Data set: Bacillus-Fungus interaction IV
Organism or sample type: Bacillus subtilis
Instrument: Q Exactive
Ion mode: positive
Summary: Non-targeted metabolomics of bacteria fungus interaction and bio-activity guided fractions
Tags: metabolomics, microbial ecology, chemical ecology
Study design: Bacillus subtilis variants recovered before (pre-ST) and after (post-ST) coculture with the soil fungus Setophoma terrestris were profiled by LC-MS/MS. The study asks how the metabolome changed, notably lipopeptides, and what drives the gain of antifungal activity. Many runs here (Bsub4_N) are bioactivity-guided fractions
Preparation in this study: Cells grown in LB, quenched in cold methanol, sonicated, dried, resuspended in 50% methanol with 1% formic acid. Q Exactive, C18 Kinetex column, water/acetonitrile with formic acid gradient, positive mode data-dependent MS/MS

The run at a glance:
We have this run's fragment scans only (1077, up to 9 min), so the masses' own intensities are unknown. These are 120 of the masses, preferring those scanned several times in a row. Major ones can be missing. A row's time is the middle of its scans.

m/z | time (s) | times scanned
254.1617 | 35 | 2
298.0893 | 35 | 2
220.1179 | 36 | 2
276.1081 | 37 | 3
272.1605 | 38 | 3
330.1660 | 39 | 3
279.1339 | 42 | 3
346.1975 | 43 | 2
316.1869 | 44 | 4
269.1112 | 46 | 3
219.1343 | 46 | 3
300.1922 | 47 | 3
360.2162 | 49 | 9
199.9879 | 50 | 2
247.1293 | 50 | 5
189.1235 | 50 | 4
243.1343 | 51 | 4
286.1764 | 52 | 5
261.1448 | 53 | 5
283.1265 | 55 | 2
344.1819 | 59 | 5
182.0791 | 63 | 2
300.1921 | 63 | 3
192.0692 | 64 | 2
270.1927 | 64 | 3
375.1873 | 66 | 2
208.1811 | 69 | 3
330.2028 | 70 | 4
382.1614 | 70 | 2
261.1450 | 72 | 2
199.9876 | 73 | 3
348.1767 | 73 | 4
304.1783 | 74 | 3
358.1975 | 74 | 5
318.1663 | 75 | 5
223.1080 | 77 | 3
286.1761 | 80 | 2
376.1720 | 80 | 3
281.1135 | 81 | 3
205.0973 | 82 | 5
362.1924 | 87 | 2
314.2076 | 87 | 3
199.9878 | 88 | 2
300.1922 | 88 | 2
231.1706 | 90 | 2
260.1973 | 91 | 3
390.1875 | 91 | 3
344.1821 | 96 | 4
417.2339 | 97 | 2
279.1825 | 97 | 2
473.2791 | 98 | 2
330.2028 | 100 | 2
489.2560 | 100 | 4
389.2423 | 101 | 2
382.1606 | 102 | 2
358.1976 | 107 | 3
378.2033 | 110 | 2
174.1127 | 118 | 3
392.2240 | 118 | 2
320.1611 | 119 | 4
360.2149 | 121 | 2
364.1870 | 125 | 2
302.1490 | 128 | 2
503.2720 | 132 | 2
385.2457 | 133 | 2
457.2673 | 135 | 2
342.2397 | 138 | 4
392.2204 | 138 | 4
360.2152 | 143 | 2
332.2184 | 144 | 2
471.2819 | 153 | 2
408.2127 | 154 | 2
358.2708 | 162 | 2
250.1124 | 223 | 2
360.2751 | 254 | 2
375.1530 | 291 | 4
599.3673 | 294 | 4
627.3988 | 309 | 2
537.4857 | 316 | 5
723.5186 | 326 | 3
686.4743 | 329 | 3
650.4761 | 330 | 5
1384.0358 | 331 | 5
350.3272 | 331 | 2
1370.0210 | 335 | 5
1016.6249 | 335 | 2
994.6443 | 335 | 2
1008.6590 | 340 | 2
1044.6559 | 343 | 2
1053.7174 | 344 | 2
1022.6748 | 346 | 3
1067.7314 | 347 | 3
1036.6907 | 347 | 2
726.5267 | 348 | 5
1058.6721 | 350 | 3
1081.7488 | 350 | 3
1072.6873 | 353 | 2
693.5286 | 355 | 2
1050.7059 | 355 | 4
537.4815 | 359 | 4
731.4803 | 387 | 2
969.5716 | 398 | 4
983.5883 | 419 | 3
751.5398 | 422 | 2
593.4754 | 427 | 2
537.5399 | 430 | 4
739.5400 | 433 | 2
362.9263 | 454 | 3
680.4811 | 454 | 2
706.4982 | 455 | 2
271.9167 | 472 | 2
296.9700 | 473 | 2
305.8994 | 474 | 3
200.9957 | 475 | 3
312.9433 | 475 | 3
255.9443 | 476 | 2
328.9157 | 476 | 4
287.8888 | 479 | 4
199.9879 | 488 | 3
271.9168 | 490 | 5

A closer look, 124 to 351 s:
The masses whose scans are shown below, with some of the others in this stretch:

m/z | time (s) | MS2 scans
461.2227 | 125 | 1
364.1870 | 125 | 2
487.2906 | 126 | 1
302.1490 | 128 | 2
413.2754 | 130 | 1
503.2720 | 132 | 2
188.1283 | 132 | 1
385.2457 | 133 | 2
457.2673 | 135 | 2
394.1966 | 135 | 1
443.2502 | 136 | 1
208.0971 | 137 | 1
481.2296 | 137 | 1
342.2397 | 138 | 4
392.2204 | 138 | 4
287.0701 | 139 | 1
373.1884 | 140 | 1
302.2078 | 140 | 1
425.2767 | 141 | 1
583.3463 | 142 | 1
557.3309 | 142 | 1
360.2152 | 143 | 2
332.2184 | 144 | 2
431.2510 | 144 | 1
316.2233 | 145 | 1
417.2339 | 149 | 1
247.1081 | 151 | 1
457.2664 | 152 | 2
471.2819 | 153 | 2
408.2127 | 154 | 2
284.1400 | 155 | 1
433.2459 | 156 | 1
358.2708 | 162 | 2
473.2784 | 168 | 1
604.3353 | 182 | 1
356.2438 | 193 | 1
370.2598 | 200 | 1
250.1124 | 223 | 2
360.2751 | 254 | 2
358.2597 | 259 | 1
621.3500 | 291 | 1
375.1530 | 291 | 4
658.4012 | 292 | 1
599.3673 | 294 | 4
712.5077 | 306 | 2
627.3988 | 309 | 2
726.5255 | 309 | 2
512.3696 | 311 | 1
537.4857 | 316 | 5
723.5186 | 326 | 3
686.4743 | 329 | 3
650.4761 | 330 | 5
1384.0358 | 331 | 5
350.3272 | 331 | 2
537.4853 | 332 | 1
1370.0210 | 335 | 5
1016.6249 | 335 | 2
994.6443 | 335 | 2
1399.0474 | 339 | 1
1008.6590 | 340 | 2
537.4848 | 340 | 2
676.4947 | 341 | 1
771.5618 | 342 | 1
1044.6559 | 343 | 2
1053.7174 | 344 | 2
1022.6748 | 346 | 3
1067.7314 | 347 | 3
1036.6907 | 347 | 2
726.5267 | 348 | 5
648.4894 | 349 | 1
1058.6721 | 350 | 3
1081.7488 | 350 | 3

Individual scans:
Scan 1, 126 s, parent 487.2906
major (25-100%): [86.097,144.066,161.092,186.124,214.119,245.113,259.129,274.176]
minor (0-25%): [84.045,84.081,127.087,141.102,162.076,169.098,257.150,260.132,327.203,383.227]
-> Fragments with one fitting formula: 169.098 C8H13N2O2+, 162.076 C6H12NO4+, 161.092 C6H13N2O3+, 144.066 C6H10NO3+, 141.102 C7H13N2O+, 127.087 C6H11N2O+, 86.097 C5H12N+, 84.081 C5H10N+, 84.045 C4H6NO+. Often a marker: 86.097 (leucine or isoleucine immonium); isomers are possible.

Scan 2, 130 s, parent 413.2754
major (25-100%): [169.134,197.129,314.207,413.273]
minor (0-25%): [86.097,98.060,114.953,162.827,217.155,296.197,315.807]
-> Fragments with one fitting formula: 169.134 C9H17N2O+, 86.097 C5H12N+. Formula candidates: C20H37N4O5+ 0.10.

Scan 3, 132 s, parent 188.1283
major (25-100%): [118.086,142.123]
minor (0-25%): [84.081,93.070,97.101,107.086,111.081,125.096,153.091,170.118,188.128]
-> C9H18NO3+; most likely C9H17NO3 as [M+H]+. No structure assigned. Likely class: Carboxylic acids and derivatives.
Peaks: 107.086 = C8H11+; 111.081 = C7H11O+; 118.086 = C5H12NO2+; 125.096 = C8H13O+; 142.123 = C8H16NO+; 153.091 = C9H13O2+; 170.118 = C9H16NO2+; 188.128 = C9H18NO3+ precursor

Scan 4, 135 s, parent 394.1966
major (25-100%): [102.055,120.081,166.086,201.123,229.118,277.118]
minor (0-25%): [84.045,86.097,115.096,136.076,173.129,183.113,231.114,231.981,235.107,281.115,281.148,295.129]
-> [M+H]+ of C19H27N3O6: Glu-Val-Phe, CC(C)C(NC(=O)C(N)CCC(=O)O)C(=O)NC(Cc1ccccc1)C(=O)O, or an isomer much like it.
Possible structures for C19H27N3O6 [M+H]+ (probability): Glu-Val-Phe, CC(C)C(NC(=O)C(N)CCC(=O)O)C(=O)NC(Cc1ccccc1)C(=O)O, p=7%; Val-Glu-Phe, CC(C)C(N)C(=O)NC(CCC(=O)O)C(=O)NC(Cc1ccccc1)C(=O)O, p=3%; something else, p=90%
Peaks: 84.045 = C4H6NO+; 86.097 = C5H12N+; 102.055 = C4H8NO2+; 120.081 = C8H10N+; 136.076 = C8H10NO+; 166.086 = C9H12NO2+; 173.129 = C8H17N2O2+; 183.113 = C9H15N2O2+; 201.123 = C9H17N2O3+; 229.118 = C10H17N2O4+; 231.114 = C13H15N2O2+; 277.118 = C14H17N2O4+; 295.129 = C14H19N2O5+

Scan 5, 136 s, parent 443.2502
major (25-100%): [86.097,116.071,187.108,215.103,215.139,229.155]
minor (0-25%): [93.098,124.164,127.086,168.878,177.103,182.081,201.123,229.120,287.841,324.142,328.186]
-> C20H35N4O7+; most likely C20H34N4O7 as [M+H]+. No structure assigned.
Peaks: 86.097 = C5H12N+; 116.071 = C5H10NO2+; 127.086 = C6H11N2O+; 177.103 = C10H13N2O+; 182.081 = C9H12NO3+; 187.108 = C8H15N2O3+; 201.123 = C9H17N2O3+; 215.103 = C9H15N2O4+; 215.139 = C10H19N2O3+; 229.155 = C11H21N2O3+; 328.186 = C15H26N3O5+

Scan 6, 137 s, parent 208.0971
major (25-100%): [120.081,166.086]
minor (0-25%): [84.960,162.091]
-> C11H13NO3, seen as [M+H]+. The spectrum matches N-acetylphenylalanine, c1cccc(CC(NC(C)=O)C(=O)O)c1 (MSI level 2). Compound class: Organic acids and derivatives / Carboxylic acids and derivatives.
Peaks: 120.081 = C8H10N+ phenylalanine immonium; 162.091 = C10H12NO+; 166.086 = C9H12NO2+

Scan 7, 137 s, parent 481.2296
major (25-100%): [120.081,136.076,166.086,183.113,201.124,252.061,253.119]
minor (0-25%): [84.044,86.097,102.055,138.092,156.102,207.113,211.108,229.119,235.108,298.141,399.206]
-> C22H33N4O8+; most likely C22H32N4O8 as [M+H]+. No structure assigned. Likely class: Polypeptides.
Possible structures for C22H32N4O8 [M+H]+ (probability): CC(C)C(NC(=O)C(N)CCC(=O)O)C(=O)NC(CO)C(=O)NC(Cc1ccccc1)C(=O)O (in silico), p=19%; something else, p=81%
Peaks: 84.044 = C4H6NO+; 86.097 = C5H12N+; 102.055 = C4H8NO2+; 120.081 = C8H10N+; 136.076 = C8H10NO+; 138.092 = C8H12NO+; 156.102 = C8H14NO2+; 166.086 = C9H12NO2+; 183.113 = C9H15N2O2+; 201.124 = C9H17N2O3+; 207.113 = C11H15N2O2+; 211.108 = C10H15N2O3+; 229.119 = C10H17N2O4+; 235.108 = C12H15N2O3+; 252.061 = C10H10N3O5+; 253.119 = C12H17N2O4+; 298.141 = C13H20N3O5+

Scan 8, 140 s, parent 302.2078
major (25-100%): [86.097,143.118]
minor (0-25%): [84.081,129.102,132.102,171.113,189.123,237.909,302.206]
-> C14H28N3O4+; most likely C14H27N3O4 as [M+H]+. No structure assigned.
Possible structures for C14H27N3O4 [M+H]+ (probability): Gly-Ile-Ile, CCC(C)C(NC(=O)C(NC(=O)CN)C(C)CC)C(=O)O, p=17%; Gly-Leu-Ile, CCC(C)C(NC(=O)C(CC(C)C)NC(=O)CN)C(=O)O, p=5%; Gly-Ile-Leu, CCC(C)C(NC(=O)CN)C(=O)NC(CC(C)C)C(=O)O, p=4%; something else, p=74%
Peaks: 86.097 = C5H12N+; 132.102 = C6H14NO2+; 143.118 = C7H15N2O+; 171.113 = C8H15N2O2+; 189.123 = C8H17N2O3+; 302.206 = C14H28N3O4+ precursor

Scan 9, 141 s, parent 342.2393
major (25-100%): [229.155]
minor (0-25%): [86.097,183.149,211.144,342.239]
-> Level 2: diprotin A | C17H31N3O4 | [M+H]+ | CCC(C)C(N)C(=O)N1CCCC1C(=O)NC(C(=O)O)C(C)CC No standard was run, so an isomer is possible. Class: Organic acids and derivatives > Carboxylic acids and derivatives.
Peaks: 86.097 = C5H12N+; 183.149 = C10H19N2O+; 211.144 = C11H19N2O2+; 229.155 = C11H21N2O3+; 342.239 = C17H32N3O4+ precursor

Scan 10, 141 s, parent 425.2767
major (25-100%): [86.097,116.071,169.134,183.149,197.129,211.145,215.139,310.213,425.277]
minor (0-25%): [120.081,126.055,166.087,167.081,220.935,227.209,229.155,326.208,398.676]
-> C21H37N4O5+; most likely C21H36N4O5 as [M+H]+. No structure assigned.
Possible structures for C21H36N4O5 [M+H]+ (probability): CC(C)CC(N)C(=O)N1CCCC1C(=O)NC(C(=O)N1CCCC1C(=O)O)C(C)C (in silico), p=14%; CCC(C)C(N)C(=O)N1CCCC1C(=O)NC(C(=O)N1CCCC1C(=O)O)C(C)C (in silico), p=4%; something else, p=82%
Peaks: 86.097 = C5H12N+; 116.071 = C5H10NO2+; 120.081 = C8H10N+; 126.055 = C6H8NO2+; 166.087 = C9H12NO2+; 167.081 = C8H11N2O2+; 169.134 = C9H17N2O+; 183.149 = C10H19N2O+; 197.129 = C10H17N2O2+; 211.145 = C11H19N2O2+; 215.139 = C10H19N2O3+; 229.155 = C11H21N2O3+; 310.213 = C16H28N3O3+; 326.208 = C16H28N3O4+; 425.277 = C21H37N4O5+ precursor

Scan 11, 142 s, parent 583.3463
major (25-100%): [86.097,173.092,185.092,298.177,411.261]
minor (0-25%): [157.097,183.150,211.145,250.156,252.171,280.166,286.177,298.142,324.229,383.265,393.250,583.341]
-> C27H47N6O8+; most likely C27H46N6O8 as [M+H]+. No structure assigned. Likely class: Polypeptides.
Peaks: 86.097 = C5H12N+; 157.097 = C7H13N2O2+; 173.092 = C7H13N2O3+; 183.150 = C10H19N2O+; 185.092 = C8H13N2O3+; 211.145 = C11H19N2O2+; 280.166 = C14H22N3O3+; 286.177 = C13H24N3O4+; 298.177 = C14H24N3O4+; 411.261 = C20H35N4O5+; 583.341 = C27H47N6O8+ precursor

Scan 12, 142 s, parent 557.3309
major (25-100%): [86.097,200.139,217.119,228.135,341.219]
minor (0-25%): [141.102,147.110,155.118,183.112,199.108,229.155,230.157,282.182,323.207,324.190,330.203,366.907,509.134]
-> C25H45N6O8+; most likely C25H44N6O8 as [M+H]+. No structure assigned. Likely class: Polypeptides.
Peaks: 86.097 = C5H12N+; 141.102 = C7H13N2O+; 155.118 = C8H15N2O+; 183.112 = C9H15N2O2+; 200.139 = C9H18N3O2+; 217.119 = C9H17N2O4+; 228.135 = C10H18N3O3+; 282.182 = C14H24N3O3+; 330.203 = C15H28N3O5+; 341.219 = C16H29N4O4+

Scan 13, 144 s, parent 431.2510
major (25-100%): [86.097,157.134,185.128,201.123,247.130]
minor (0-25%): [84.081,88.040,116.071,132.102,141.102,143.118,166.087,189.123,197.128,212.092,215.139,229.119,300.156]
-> C19H35N4O7+; most likely C19H34N4O7 as [M+H]+. No structure assigned. Likely class: Polypeptides.
Peaks: 86.097 = C5H12N+; 132.102 = C6H14NO2+; 141.102 = C7H13N2O+; 143.118 = C7H15N2O+; 157.134 = C8H17N2O+; 166.087 = C9H12NO2+; 185.128 = C9H17N2O2+; 189.123 = C8H17N2O3+; 197.128 = C10H17N2O2+; 201.123 = C9H17N2O3+; 212.092 = C10H14NO4+; 215.139 = C10H19N2O3+; 229.119 = C10H17N2O4+; 247.130 = C10H19N2O5+; 300.156 = C13H22N3O5+

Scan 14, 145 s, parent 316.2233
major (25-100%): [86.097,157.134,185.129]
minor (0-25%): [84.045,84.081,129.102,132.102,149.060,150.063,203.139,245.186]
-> C15H30N3O4+; most likely C15H29N3O4 as [M+H]+. No structure assigned.
Possible structures for C15H29N3O4 [M+H]+ (probability): Ala-Ile-Ile, CCC(C)C(NC(=O)C(NC(=O)C(C)N)C(C)CC)C(=O)O, p=8%; Ala-Ile-Leu, CCC(C)C(NC(=O)C(C)N)C(=O)NC(CC(C)C)C(=O)O, p=6%; Ala-Leu-Ile, CCC(C)C(NC(=O)C(CC(C)C)NC(=O)C(C)N)C(=O)O, p=5%; Ala-Leu-Leu, CC(C)CC(NC(=O)C(CC(C)C)NC(=O)C(C)N)C(=O)O, p=3%; something else, p=78%
Peaks: 84.045 = C4H6NO+; 84.081 = C5H10N+; 86.097 = C5H12N+; 129.102 = C6H13N2O+; 132.102 = C6H14NO2+; 157.134 = C8H17N2O+; 185.129 = C9H17N2O2+; 203.139 = C9H19N2O3+

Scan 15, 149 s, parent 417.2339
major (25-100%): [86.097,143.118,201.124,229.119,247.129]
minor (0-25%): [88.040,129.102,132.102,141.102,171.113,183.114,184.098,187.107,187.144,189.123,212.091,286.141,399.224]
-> C18H33N4O7+; most likely C18H32N4O7 as [M+H]+. No structure assigned. Likely class: Polypeptides.
Peaks: 86.097 = C5H12N+; 88.040 = C3H6NO2+; 129.102 = C6H13N2O+; 132.102 = C6H14NO2+; 141.102 = C7H13N2O+; 143.118 = C7H15N2O+; 171.113 = C8H15N2O2+; 183.114 = C9H15N2O2+; 184.098 = C9H14NO3+; 187.107 = C8H15N2O3+; 187.144 = C9H19N2O2+; 189.123 = C8H17N2O3+; 201.124 = C9H17N2O3+; 212.091 = C10H14NO4+; 229.119 = C10H17N2O4+; 247.129 = C10H19N2O5+; 286.141 = C12H20N3O5+; 399.224 = C18H31N4O6+

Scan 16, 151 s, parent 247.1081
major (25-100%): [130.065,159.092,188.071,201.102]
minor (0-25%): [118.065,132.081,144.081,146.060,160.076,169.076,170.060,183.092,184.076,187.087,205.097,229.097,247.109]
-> [M+H]+, C13H14N2O3, CC(=O)NC(Cc1c[nH]c2ccccc12)C(=O)O, N-Acetyltryptophan [level 2]. (Carboxylic acids and derivatives).
Peaks: 118.065 = C8H8N+; 130.065 = C9H8N+ indolylmethyl (quinolinium); 132.081 = C9H10N+; 144.081 = C10H10N+; 146.060 = C9H8NO+; 159.092 = C10H11N2+ tryptophan immonium; 160.076 = C10H10NO+; 169.076 = C11H9N2+; 170.060 = C11H8NO+; 183.092 = C12H11N2+; 184.076 = C12H10NO+; 187.087 = C11H11N2O+; 188.071 = C11H10NO2+; 201.102 = C12H13N2O+; 205.097 = C11H13N2O2+; 229.097 = C13H13N2O2+; 247.109 = C13H15N2O3+ precursor

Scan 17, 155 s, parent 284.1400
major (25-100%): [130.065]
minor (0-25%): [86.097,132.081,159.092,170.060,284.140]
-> Putatively cyclo(L-Trp-L-Pro) (C16H17N3O2, [M+H]+): O=C1NC(Cc2c[nH]c3ccccc23)C(=O)N2CCCC12. Compound class: Organic acids and derivatives > Carboxylic acids and derivatives.
Peaks: 130.065 = C9H8N+ indolylmethyl (quinolinium); 132.081 = C9H10N+; 159.092 = C10H11N2+ tryptophan immonium; 170.060 = C11H8NO+; 284.140 = C16H18N3O2+ precursor

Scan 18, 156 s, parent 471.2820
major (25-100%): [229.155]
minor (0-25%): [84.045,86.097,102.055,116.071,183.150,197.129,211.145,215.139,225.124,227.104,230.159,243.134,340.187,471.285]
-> Ion formula C22H39N4O7+; adduct and structure open.
Peaks: 86.097 = C5H12N+; 183.150 = C10H19N2O+; 197.129 = C10H17N2O2+; 215.139 = C10H19N2O3+; 229.155 = C11H21N2O3+; 243.134 = C11H19N2O4+; 471.285 = C22H39N4O7+ precursor

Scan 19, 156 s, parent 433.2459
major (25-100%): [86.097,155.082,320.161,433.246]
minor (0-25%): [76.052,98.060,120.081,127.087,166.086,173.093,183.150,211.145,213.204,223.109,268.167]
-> C22H33N4O5+; most likely C22H32N4O5 as [M+H]+. No structure assigned. Likely class: Polypeptides.
Peaks: 86.097 = C5H12N+; 98.060 = C5H8NO+; 120.081 = C8H10N+; 127.087 = C6H11N2O+; 155.082 = C7H11N2O2+; 166.086 = C9H12NO2+; 173.093 = C7H13N2O3+; 183.150 = C10H19N2O+; 211.145 = C11H19N2O2+; 223.109 = C11H15N2O3+; 320.161 = C16H22N3O4+; 433.246 = C22H33N4O5+ precursor

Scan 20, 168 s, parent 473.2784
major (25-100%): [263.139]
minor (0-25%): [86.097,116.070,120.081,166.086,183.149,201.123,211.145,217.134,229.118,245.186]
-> C25H37N4O5+; most likely C25H36N4O5 as [M+H]+. No structure assigned. Likely class: Polypeptides.
Possible structures for C25H36N4O5 [M+H]+ (probability): CCC(C)C(NC(=O)C1CCCN1)C(=O)N1CCCC1C(=O)NC(Cc1ccccc1)C(=O)O (in silico), p=14%; CC(C)CC(NC(=O)C1CCCN1)C(=O)N1CCCC1C(=O)NC(Cc1ccccc1)C(=O)O (in silico), p=4%; something else, p=82%
Peaks: 86.097 = C5H12N+; 183.149 = C10H19N2O+; 201.123 = C9H17N2O3+; 211.145 = C11H19N2O2+; 229.118 = C10H17N2O4+; 263.139 = C14H19N2O3+

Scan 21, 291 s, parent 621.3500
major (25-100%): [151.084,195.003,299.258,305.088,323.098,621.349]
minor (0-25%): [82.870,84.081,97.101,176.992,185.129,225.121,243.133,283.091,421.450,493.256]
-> Fragments with one fitting formula: 97.101 C7H13+, 84.081 C5H10N+.

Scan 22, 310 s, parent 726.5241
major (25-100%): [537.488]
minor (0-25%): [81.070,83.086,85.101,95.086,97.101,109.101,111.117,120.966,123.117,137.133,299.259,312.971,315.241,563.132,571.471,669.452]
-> Fragments with one fitting formula: 111.117 C8H15+, 109.101 C8H13+, 97.101 C7H13+, 95.086 C7H11+, 85.101 C6H13+, 83.086 C6H11+, 81.070 C6H9+.

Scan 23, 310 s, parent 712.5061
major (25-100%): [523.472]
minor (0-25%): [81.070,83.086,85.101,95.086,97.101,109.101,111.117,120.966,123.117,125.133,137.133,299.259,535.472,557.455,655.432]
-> Fragments with one fitting formula: 123.117 C9H15+, 109.101 C8H13+, 97.101 C7H13+, 95.086 C7H11+, 85.101 C6H13+, 83.086 C6H11+, 81.070 C6H9+. Formula candidates: C45H66N3O4+ 0.11.

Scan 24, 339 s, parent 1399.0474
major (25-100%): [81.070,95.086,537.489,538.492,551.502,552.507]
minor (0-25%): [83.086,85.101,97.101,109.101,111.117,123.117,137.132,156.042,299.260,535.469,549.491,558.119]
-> Fragments with one fitting formula: 137.132 C10H17+, 123.117 C9H15+, 111.117 C8H15+, 109.101 C8H13+, 97.101 C7H13+, 95.086 C7H11+, 85.101 C6H13+, 83.086 C6H11+, 81.070 C6H9+.

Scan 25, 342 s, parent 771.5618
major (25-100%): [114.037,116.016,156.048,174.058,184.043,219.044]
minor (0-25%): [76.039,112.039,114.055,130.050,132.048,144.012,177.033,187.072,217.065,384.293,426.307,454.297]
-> Fragments with one fitting formula: 130.050 C5H8NO3+, 114.055 C5H8NO2+, 112.039 C5H6NO2+, 76.039 C2H6NO2+.

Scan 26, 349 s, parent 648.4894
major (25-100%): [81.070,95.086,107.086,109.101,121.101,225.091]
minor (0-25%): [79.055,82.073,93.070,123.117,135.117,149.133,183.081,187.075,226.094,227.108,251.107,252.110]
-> Fragments with one fitting formula: 149.133 C11H17+, 135.117 C10H15+, 123.117 C9H15+, 121.101 C9H13+, 109.101 C8H13+, 107.086 C8H11+, 95.086 C7H11+, 93.070 C7H9+, 81.070 C6H9+, 79.055 C6H7+.

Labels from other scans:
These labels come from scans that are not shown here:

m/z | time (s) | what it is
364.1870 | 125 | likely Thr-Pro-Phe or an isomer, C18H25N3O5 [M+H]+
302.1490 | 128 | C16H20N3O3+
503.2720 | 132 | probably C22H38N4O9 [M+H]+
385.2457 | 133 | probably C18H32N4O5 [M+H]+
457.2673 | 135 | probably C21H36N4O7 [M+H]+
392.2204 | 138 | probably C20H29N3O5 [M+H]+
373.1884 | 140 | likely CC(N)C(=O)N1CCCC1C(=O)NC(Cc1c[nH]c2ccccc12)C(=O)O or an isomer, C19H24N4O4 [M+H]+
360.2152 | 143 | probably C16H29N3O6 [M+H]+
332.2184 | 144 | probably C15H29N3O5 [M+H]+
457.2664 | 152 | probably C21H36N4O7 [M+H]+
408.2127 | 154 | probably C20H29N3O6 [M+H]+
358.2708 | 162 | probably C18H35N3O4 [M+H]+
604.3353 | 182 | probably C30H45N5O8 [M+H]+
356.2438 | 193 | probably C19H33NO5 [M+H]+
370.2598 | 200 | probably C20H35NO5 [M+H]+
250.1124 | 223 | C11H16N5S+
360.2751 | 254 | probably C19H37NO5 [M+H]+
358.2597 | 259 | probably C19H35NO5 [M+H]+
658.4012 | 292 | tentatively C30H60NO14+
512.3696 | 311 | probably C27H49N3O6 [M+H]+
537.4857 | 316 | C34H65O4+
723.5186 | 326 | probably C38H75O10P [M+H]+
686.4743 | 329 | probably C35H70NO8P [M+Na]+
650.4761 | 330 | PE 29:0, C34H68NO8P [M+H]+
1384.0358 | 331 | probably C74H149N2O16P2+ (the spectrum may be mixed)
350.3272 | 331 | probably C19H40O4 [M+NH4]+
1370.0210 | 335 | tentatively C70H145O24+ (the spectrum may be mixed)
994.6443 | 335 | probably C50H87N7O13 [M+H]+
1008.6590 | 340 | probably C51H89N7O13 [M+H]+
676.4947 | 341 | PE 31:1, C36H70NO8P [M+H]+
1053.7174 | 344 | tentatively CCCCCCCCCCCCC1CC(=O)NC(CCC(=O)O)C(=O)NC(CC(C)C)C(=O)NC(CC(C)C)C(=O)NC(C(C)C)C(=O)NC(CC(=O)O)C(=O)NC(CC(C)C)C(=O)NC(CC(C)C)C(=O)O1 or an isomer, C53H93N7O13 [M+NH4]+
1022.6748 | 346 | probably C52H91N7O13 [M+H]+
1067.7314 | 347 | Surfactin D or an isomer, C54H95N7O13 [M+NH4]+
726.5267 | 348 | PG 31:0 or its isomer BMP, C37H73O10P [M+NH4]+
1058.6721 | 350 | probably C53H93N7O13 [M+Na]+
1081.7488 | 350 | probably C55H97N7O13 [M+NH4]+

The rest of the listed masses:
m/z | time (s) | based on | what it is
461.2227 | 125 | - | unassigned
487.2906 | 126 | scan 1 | unassigned
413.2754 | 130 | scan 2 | unassigned
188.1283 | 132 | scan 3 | probably C9H17NO3 [M+H]+
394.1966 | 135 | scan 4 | Glu-Val-Phe or an isomer, C19H27N3O6 [M+H]+
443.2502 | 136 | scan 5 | probably C20H34N4O7 [M+H]+
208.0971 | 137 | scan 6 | putatively N-acetylphenylalanine, C11H13NO3 [M+H]+
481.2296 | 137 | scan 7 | probably C22H32N4O8 [M+H]+
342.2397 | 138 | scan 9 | putatively diprotin A or an isomer, C17H31N3O4 [M+H]+
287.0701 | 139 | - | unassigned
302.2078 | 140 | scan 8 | probably C14H27N3O4 [M+H]+
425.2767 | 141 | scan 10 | probably C21H36N4O5 [M+H]+
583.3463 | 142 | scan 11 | probably C27H46N6O8 [M+H]+
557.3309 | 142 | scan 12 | probably C25H44N6O8 [M+H]+
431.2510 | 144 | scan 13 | probably C19H34N4O7 [M+H]+
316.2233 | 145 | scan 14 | probably C15H29N3O4 [M+H]+
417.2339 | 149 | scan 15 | probably C18H32N4O7 [M+H]+
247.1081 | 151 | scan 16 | putatively N-Acetyltryptophan, C13H14N2O3 [M+H]+
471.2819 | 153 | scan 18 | C22H39N4O7+
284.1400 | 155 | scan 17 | putatively cyclo(L-Trp-L-Pro), C16H17N3O2 [M+H]+
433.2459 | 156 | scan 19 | probably C22H32N4O5 [M+H]+
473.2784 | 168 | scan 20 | probably C25H36N4O5 [M+H]+
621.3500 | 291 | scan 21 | unassigned
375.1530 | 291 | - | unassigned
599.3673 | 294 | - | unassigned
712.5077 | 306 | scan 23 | unassigned
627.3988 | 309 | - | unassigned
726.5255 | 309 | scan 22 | unassigned
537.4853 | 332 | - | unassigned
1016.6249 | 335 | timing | probably [M+Na]+ of the molecule that gives 994.6443 (C50H87N7O13)
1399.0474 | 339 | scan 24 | unassigned
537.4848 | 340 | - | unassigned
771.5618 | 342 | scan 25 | unassigned
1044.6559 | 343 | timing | probably [M+Na]+ of the molecule that gives 1022.6748 (C52H91N7O13)
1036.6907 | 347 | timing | probably [M+H]+ of the molecule that gives 1053.7174 (C53H93N7O13)
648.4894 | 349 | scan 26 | unassigned

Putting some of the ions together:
- At 335 s, 2 masses probably come from one molecule, C50H87N7O13: 994.6443 [M+H]+ and 1016.6249 [M+Na]+.
- At 344 s, 2 masses probably come from one molecule, tentatively CCCCCCCCCCCCC1CC(=O)NC(CCC(=O)O)C(=O)NC(CC(C)C)C(=O)NC(CC(C)C)C(=O)NC(C(C)C)C(=O)NC(CC(=O)O)C(=O)NC(CC(C)C)C(=O)NC(CC(C)C)C(=O)O1 or an isomer (C53H93N7O13): 1053.7174 [M+NH4]+ and 1036.6907 [M+H]+.
- At 346 s, 2 masses probably come from one molecule, C52H91N7O13: 1022.6748 [M+H]+ and 1044.6559 [M+Na]+.